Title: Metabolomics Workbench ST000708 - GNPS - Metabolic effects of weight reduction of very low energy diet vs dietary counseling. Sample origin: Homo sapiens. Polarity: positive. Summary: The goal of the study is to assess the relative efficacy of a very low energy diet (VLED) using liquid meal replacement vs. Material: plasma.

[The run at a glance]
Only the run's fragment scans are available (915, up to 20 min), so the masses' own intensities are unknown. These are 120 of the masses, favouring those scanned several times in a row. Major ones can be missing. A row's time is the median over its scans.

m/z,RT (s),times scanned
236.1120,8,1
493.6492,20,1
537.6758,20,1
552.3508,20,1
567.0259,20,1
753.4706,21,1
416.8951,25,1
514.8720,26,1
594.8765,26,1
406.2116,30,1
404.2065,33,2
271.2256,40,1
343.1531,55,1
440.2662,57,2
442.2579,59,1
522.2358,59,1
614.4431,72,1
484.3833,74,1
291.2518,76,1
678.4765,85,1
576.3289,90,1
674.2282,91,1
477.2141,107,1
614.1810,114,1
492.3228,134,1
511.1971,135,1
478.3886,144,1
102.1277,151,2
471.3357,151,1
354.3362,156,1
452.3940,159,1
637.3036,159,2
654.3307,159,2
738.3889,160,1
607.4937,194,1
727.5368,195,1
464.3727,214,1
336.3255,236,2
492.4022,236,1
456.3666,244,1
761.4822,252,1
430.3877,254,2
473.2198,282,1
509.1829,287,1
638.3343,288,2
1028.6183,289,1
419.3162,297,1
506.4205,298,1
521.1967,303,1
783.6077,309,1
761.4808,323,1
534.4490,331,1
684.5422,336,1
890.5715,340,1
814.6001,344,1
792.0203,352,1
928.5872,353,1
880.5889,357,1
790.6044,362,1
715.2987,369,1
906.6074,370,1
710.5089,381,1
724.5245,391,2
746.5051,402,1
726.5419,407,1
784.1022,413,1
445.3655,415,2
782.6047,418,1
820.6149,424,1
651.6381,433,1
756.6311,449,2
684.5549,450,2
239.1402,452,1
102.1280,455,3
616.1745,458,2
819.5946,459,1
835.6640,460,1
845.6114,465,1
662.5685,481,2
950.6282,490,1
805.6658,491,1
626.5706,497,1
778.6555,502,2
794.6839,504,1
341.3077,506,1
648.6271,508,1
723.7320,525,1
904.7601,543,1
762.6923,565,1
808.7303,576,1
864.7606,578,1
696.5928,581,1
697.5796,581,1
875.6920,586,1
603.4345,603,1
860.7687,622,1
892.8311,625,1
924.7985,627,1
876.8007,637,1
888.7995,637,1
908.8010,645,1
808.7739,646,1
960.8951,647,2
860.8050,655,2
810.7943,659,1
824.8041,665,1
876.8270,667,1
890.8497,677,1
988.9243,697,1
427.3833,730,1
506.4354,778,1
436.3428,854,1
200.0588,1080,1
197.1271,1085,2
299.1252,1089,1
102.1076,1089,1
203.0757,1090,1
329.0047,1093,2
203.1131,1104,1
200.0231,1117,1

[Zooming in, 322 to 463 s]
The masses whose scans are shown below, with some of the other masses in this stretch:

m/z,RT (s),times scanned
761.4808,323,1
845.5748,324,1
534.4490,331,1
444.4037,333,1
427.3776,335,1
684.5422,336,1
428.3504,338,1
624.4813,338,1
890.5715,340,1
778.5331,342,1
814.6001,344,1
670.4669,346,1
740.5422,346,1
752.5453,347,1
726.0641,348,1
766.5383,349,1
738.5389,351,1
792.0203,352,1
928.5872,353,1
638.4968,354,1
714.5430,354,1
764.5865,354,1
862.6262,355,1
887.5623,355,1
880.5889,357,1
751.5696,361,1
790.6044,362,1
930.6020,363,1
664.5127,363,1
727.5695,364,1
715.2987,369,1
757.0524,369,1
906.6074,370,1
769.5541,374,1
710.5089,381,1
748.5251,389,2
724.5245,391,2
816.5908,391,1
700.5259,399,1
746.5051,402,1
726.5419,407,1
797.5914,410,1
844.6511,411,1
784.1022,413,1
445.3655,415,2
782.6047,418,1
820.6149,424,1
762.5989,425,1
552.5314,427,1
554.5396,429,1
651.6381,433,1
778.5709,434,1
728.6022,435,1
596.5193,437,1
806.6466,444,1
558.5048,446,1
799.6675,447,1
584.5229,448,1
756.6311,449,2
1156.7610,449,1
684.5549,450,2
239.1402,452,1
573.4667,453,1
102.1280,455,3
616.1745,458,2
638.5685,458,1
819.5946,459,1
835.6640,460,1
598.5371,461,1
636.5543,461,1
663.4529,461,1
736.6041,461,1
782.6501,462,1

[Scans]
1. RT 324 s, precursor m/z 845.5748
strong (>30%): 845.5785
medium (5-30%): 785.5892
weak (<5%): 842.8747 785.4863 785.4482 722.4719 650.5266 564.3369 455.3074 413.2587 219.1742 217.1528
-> Best ion formula, uncertain: C46H83N2NaO8P+. Another ion of the same compound would help confirm this.

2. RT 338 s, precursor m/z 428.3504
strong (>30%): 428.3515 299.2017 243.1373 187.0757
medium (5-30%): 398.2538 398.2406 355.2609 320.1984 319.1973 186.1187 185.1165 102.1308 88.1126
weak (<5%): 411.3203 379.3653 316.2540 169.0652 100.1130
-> Best ion formula, uncertain: C28H46NO2+.
Assigned peaks:
428.3515 C28H46NO2+ precursor
355.2609 C24H35O2+
299.2017 C20H27O2+
243.1373 C16H19O2+
187.0757 C12H11O2+

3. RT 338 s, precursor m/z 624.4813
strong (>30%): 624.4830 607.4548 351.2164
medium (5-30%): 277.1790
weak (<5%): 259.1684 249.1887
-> Best ion formula, uncertain: C36H66NO7+.
Assigned peaks:
624.4830 C36H66NO7+ precursor
607.4548 C36H63O7+
351.2164 C20H31O5+
277.1790 C17H25O3+

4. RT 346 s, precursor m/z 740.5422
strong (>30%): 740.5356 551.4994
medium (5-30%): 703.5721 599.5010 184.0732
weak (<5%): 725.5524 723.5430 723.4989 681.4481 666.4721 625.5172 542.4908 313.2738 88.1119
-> phosphatidylglycerol (or its isomer BMP); PG 32:0; C38H75O10P; [M+NH4]+.
Assigned peaks:
740.5356 C38H79NO10P+ precursor
551.4994 C35H67O4+

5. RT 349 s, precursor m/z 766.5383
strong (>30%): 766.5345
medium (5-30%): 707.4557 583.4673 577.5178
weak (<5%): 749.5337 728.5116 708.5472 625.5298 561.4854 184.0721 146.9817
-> C41H78NNaO8P+; most likely C41H78NO8P as [M+Na]+. No structure assigned.
Assigned peaks:
766.5345 C41H78NNaO8P+ precursor
146.9817 C2H5NaO4P+

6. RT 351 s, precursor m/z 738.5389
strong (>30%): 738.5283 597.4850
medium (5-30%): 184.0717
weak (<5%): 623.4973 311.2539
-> Best ion formula, uncertain: C42H77NO7P+.

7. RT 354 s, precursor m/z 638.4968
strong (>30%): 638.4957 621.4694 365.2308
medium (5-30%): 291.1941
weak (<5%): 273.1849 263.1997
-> Formula only (level 4): C37H64O7, [M+NH4]+.
Assigned peaks:
638.4957 C37H68NO7+ precursor
621.4694 C37H65O7+
365.2308 C21H33O5+
291.1941 C18H27O3+

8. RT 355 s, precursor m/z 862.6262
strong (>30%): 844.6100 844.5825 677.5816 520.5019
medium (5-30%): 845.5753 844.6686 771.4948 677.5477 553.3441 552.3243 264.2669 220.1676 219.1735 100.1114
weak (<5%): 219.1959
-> C46H88NO13+; most likely C46H87NO13 as [M+H]+. No structure assigned. Likely class: Sphingolipids.
Assigned peaks:
844.6100 C46H86NO12+
264.2669 C18H34N+
219.1735 C15H23O+
100.1114 C6H14N+

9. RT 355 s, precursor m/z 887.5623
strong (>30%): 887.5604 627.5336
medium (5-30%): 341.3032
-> C47H84O13P+; most likely C47H83O13P as [M+H]+. No structure assigned. Likely class: Glycerophospholipids.
Assigned peaks:
887.5604 C47H84O13P+ precursor
627.5336 C41H71O4+
341.3032 C21H41O3+

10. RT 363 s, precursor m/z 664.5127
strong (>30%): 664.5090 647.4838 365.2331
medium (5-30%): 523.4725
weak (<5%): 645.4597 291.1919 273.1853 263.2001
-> Formula candidates: C39H70NO7+, score 0.86. If right, neutral C39H66O7, [M+NH4]+. Under C39H70NO7+: assigned product ions: 647.4838 C39H67O7+, 523.4725 C33H63O4+, 365.2331 C21H33O5+. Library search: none.

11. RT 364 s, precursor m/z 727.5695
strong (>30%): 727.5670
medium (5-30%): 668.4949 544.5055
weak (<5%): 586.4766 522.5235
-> C39H81N2NaO6P+; most likely C39H81N2O6P as [M+Na]+. No structure assigned. Likely class: Sphingolipids. This scan alone may not settle the call.
Assigned peaks:
727.5670 C39H81N2NaO6P+ precursor
668.4949 C36H72NNaO6P+

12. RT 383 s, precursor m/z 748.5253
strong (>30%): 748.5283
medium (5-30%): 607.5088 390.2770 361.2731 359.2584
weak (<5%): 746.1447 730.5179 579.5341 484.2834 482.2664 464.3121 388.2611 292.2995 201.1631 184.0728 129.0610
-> Composition C43H75NO7P+; not identified further. Likely class: Glycerophospholipids.
Assigned peaks:
748.5283 C43H75NO7P+ precursor
730.5179 C43H73NO6P+
607.5088 C41H67O3+
579.5341 C37H71O4+
482.2664 C25H41NO6P+
361.2731 C23H37O3+
359.2584 C23H35O3+
184.0728 C5H15NO4P+

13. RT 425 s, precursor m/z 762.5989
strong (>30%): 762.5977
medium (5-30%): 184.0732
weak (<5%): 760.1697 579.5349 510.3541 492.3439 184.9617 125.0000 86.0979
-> [M+H]+ of PC 34:0, C42H84NO8P (rule-based lipid annotation).
Assigned peaks:
762.5977 C42H85NO8P+ precursor
510.3541 C25H53NO7P+
184.0732 C5H15NO4P+
125.0000 C2H6O4P+

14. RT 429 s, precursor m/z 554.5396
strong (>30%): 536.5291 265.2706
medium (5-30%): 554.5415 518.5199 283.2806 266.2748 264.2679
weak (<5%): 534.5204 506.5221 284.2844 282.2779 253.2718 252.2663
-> Best ion formula, uncertain: C35H70NO3+. What was isolated is the M+2 isotope of that ion.

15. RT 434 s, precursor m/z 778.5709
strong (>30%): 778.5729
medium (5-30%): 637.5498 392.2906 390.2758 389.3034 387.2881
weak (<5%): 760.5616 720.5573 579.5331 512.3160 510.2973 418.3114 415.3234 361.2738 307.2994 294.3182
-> C45H81NO7P+; most likely C45H80NO7P as [M+H]+. No structure assigned.
Assigned peaks:
778.5729 C45H81NO7P+ precursor
760.5616 C45H79NO6P+
579.5331 C37H71O4+
512.3160 C27H47NO6P+
510.2973 C27H45NO6P+
392.2906 C20H43NO4P+
390.2758 C20H41NO4P+
389.3034 C25H41O3+
387.2881 C25H39O3+

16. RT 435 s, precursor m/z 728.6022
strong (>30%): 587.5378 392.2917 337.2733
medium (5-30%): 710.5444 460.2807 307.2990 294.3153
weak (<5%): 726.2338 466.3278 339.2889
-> Formula candidates: C42H82NO8+, score 0.60. If right, neutral C42H81NO8, [M+H]+. Under C42H82NO8+: assigned ions: 587.5378 C39H71O3+, 337.2733 C21H37O3+, 307.2990 C21H39O+, 294.3153 C20H40N+. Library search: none.

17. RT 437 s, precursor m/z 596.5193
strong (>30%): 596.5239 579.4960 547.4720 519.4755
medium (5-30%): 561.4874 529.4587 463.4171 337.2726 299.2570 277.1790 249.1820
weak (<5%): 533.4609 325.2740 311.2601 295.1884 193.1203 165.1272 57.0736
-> C36H70NO5+; most likely C36H66O5 as [M+NH4]+. No structure assigned. Likely class: Glycerolipids.
Assigned peaks:
596.5239 C36H70NO5+ precursor
579.4960 C36H67O5+
561.4874 C36H65O4+
547.4720 C35H63O4+
529.4587 C35H61O3+
519.4755 C34H63O3+
337.2726 C21H37O3+
325.2740 C20H37O3+
299.2570 C18H35O3+
277.1790 C17H25O3+

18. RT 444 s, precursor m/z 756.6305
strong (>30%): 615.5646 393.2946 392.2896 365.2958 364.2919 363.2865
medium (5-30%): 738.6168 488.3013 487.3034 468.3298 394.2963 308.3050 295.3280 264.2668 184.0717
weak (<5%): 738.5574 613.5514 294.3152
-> Composition C44H86NO8+; not identified further. This scan alone may not settle the call.

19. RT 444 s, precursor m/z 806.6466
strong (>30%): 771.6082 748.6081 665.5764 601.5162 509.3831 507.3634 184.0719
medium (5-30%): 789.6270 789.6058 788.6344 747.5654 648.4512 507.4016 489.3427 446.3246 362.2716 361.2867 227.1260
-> Neutral losses: H2O to 788.6344, H2O + NH3 to 771.6082. No confident formula. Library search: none.

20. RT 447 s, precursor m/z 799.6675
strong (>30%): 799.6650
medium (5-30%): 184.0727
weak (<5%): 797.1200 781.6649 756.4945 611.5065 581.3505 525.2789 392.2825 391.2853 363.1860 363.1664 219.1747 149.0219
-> Fragments are those of a sphingomyelin. Mass fits SM 41:2;O2, C46H91N2O6P, as [M+H]+.
Assigned peaks:
799.6650 C46H92N2O6P+ precursor
219.1747 C15H23O+
184.0727 C5H15NO4P+

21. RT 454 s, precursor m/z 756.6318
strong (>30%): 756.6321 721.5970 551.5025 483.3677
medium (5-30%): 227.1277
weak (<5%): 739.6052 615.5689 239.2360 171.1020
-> Composition C44H86NO8+; not identified further. Likely class: Glycerolipids.
Assigned peaks:
756.6321 C44H86NO8+ precursor
721.5970 C44H81O7+
551.5025 C35H67O4+
483.3677 C28H51O6+
227.1277 C12H19O4+

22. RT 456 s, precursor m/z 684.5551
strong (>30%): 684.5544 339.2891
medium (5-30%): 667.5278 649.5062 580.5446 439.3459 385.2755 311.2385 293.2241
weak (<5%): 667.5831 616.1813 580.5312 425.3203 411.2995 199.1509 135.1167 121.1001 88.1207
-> C43H74NO5+; most likely C43H70O5 as [M+NH4]+. No structure assigned. Likely class: Glycerolipids.
Assigned peaks:
684.5544 C43H74NO5+ precursor
667.5278 C43H71O5+
580.5446 C40H70NO+
439.3459 C29H45NO2+•
385.2755 C25H37O3+
339.2891 C21H39O3+
311.2385 C22H31O+
135.1167 C10H15+

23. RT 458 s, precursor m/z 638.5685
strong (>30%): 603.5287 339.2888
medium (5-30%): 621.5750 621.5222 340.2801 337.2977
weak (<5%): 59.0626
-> The fragments point to diacylglycerol: DG 18:1_18:1, C39H72O5, [M+NH4]+.
Assigned peaks:
339.2888 C21H39O3+

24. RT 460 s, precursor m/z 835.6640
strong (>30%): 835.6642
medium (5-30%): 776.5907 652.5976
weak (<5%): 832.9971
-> [M+Na]+ of SM 42:2;O2, C47H93N2O6P.
Assigned peaks:
835.6642 C47H93N2NaO6P+ precursor
776.5907 C44H84NNaO6P+

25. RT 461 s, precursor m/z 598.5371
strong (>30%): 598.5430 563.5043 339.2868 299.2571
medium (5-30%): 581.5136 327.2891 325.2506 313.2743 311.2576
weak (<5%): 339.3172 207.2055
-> The fragments point to diacylglycerol: DG 15:0_18:1, C36H68O5, [M+NH4]+.
Assigned peaks:
598.5430 C36H72NO5+ precursor
581.5136 C36H69O5+
563.5043 C36H67O4+
327.2891 C20H39O3+
325.2506 C23H33O+
313.2743 C19H37O3+
311.2576 C19H35O3+
299.2571 C18H35O3+

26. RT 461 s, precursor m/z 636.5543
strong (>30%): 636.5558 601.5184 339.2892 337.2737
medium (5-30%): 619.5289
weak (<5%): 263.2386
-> The fragments point to diacylglycerol: DG 18:1_18:2, C39H70O5, [M+NH4]+.
Assigned peaks:
636.5558 C39H74NO5+ precursor
619.5289 C39H71O5+
601.5184 C39H69O4+
339.2892 C21H39O3+
337.2737 C21H37O3+

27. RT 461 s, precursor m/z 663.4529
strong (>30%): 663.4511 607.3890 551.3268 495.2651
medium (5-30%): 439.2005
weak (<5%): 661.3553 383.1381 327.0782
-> [M+H]+ of Tris(2,4-di-tert-butylphenyl)phosphate (C42H63O4P); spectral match. CC(C)(C)c1ccc(OP(=O)(Oc2ccc(C(C)(C)C)cc2C(C)(C)C)Oc2ccc(C(C)(C)C)cc2C(C)(C)C)c(C(C)(C)C)c1. (Organic acids and derivatives > Organic phosphoric acids and derivatives).
Assigned peaks:
663.4511 C42H64O4P+ precursor
607.3890 C38H56O4P+
551.3268 C34H48O4P+
495.2651 C30H40O4P+
439.2005 C26H32O4P+
383.1381 C22H24O4P+

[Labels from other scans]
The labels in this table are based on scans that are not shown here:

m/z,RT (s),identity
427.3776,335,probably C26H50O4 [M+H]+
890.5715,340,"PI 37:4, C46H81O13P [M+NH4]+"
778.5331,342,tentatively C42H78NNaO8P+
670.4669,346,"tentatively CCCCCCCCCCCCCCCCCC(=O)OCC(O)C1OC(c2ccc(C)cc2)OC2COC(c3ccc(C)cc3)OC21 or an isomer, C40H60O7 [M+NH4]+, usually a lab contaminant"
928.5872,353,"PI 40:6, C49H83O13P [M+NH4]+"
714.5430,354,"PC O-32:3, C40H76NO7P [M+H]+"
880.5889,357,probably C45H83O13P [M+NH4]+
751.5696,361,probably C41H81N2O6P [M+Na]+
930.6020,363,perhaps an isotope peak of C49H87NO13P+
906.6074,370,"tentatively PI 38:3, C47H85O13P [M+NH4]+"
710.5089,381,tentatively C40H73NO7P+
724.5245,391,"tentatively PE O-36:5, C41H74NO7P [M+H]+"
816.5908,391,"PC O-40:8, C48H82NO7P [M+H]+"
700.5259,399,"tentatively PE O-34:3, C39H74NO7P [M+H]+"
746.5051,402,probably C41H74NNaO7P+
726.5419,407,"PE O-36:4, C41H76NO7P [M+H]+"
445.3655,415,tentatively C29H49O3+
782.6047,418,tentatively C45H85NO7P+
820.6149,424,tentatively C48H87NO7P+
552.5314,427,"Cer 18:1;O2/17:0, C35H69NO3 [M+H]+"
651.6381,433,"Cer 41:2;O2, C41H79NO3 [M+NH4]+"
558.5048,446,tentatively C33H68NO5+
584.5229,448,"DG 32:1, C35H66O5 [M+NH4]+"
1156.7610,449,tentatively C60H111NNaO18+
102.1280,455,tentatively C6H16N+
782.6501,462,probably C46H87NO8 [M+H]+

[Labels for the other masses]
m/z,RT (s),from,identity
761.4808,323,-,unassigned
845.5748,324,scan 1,tentatively C46H83N2NaO8P+
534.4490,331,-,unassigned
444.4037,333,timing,probably [M+NH4]+ of the molecule that gives 427.3776 (C26H50O4)
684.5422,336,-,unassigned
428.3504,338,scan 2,tentatively C28H46NO2+
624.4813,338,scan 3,tentatively C36H66NO7+
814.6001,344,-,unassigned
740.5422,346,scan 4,"PG 32:0 or its isomer BMP, C38H75O10P [M+NH4]+"
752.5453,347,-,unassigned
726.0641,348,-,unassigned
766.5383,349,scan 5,probably C41H78NO8P [M+Na]+
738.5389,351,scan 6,tentatively C42H77NO7P+
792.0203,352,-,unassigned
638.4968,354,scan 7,probably C37H64O7 [M+NH4]+
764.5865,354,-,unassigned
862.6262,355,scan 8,probably C46H87NO13 [M+H]+
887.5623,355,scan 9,probably C47H83O13P [M+H]+
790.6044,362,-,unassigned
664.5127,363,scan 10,unassigned
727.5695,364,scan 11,probably C39H81N2O6P [M+Na]+
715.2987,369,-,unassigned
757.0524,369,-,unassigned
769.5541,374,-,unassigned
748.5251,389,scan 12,C43H75NO7P+
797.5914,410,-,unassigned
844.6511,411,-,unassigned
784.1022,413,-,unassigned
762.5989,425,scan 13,"PC 34:0, C42H84NO8P [M+H]+"
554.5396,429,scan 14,perhaps an isotope peak of C35H70NO3+
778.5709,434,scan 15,probably C45H80NO7P [M+H]+
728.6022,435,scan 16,unassigned
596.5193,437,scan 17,probably C36H66O5 [M+NH4]+
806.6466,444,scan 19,unassigned
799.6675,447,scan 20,"SM 41:2;O2, C46H91N2O6P [M+H]+"
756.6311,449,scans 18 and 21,probably C44H86NO8+
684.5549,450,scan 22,probably C43H70O5 [M+NH4]+
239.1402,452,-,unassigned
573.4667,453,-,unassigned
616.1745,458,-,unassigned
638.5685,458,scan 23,"DG 18:1_18:1, C39H72O5 [M+NH4]+"
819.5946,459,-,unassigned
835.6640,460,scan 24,"SM 42:2;O2, C47H93N2O6P [M+Na]+"
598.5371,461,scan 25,"DG 15:0_18:1, C36H68O5 [M+NH4]+"
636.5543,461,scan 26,"DG 18:1_18:2, C39H70O5 [M+NH4]+"
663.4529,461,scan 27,"putatively Tris(2,4-di-tert-butylphenyl)phosphate, C42H63O4P [M+H]+, usually a lab contaminant"
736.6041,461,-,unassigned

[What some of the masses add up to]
- At 335 s, 2 masses probably come from one molecule, C26H50O4: 427.3776 [M+H]+ and 444.4037 [M+NH4]+.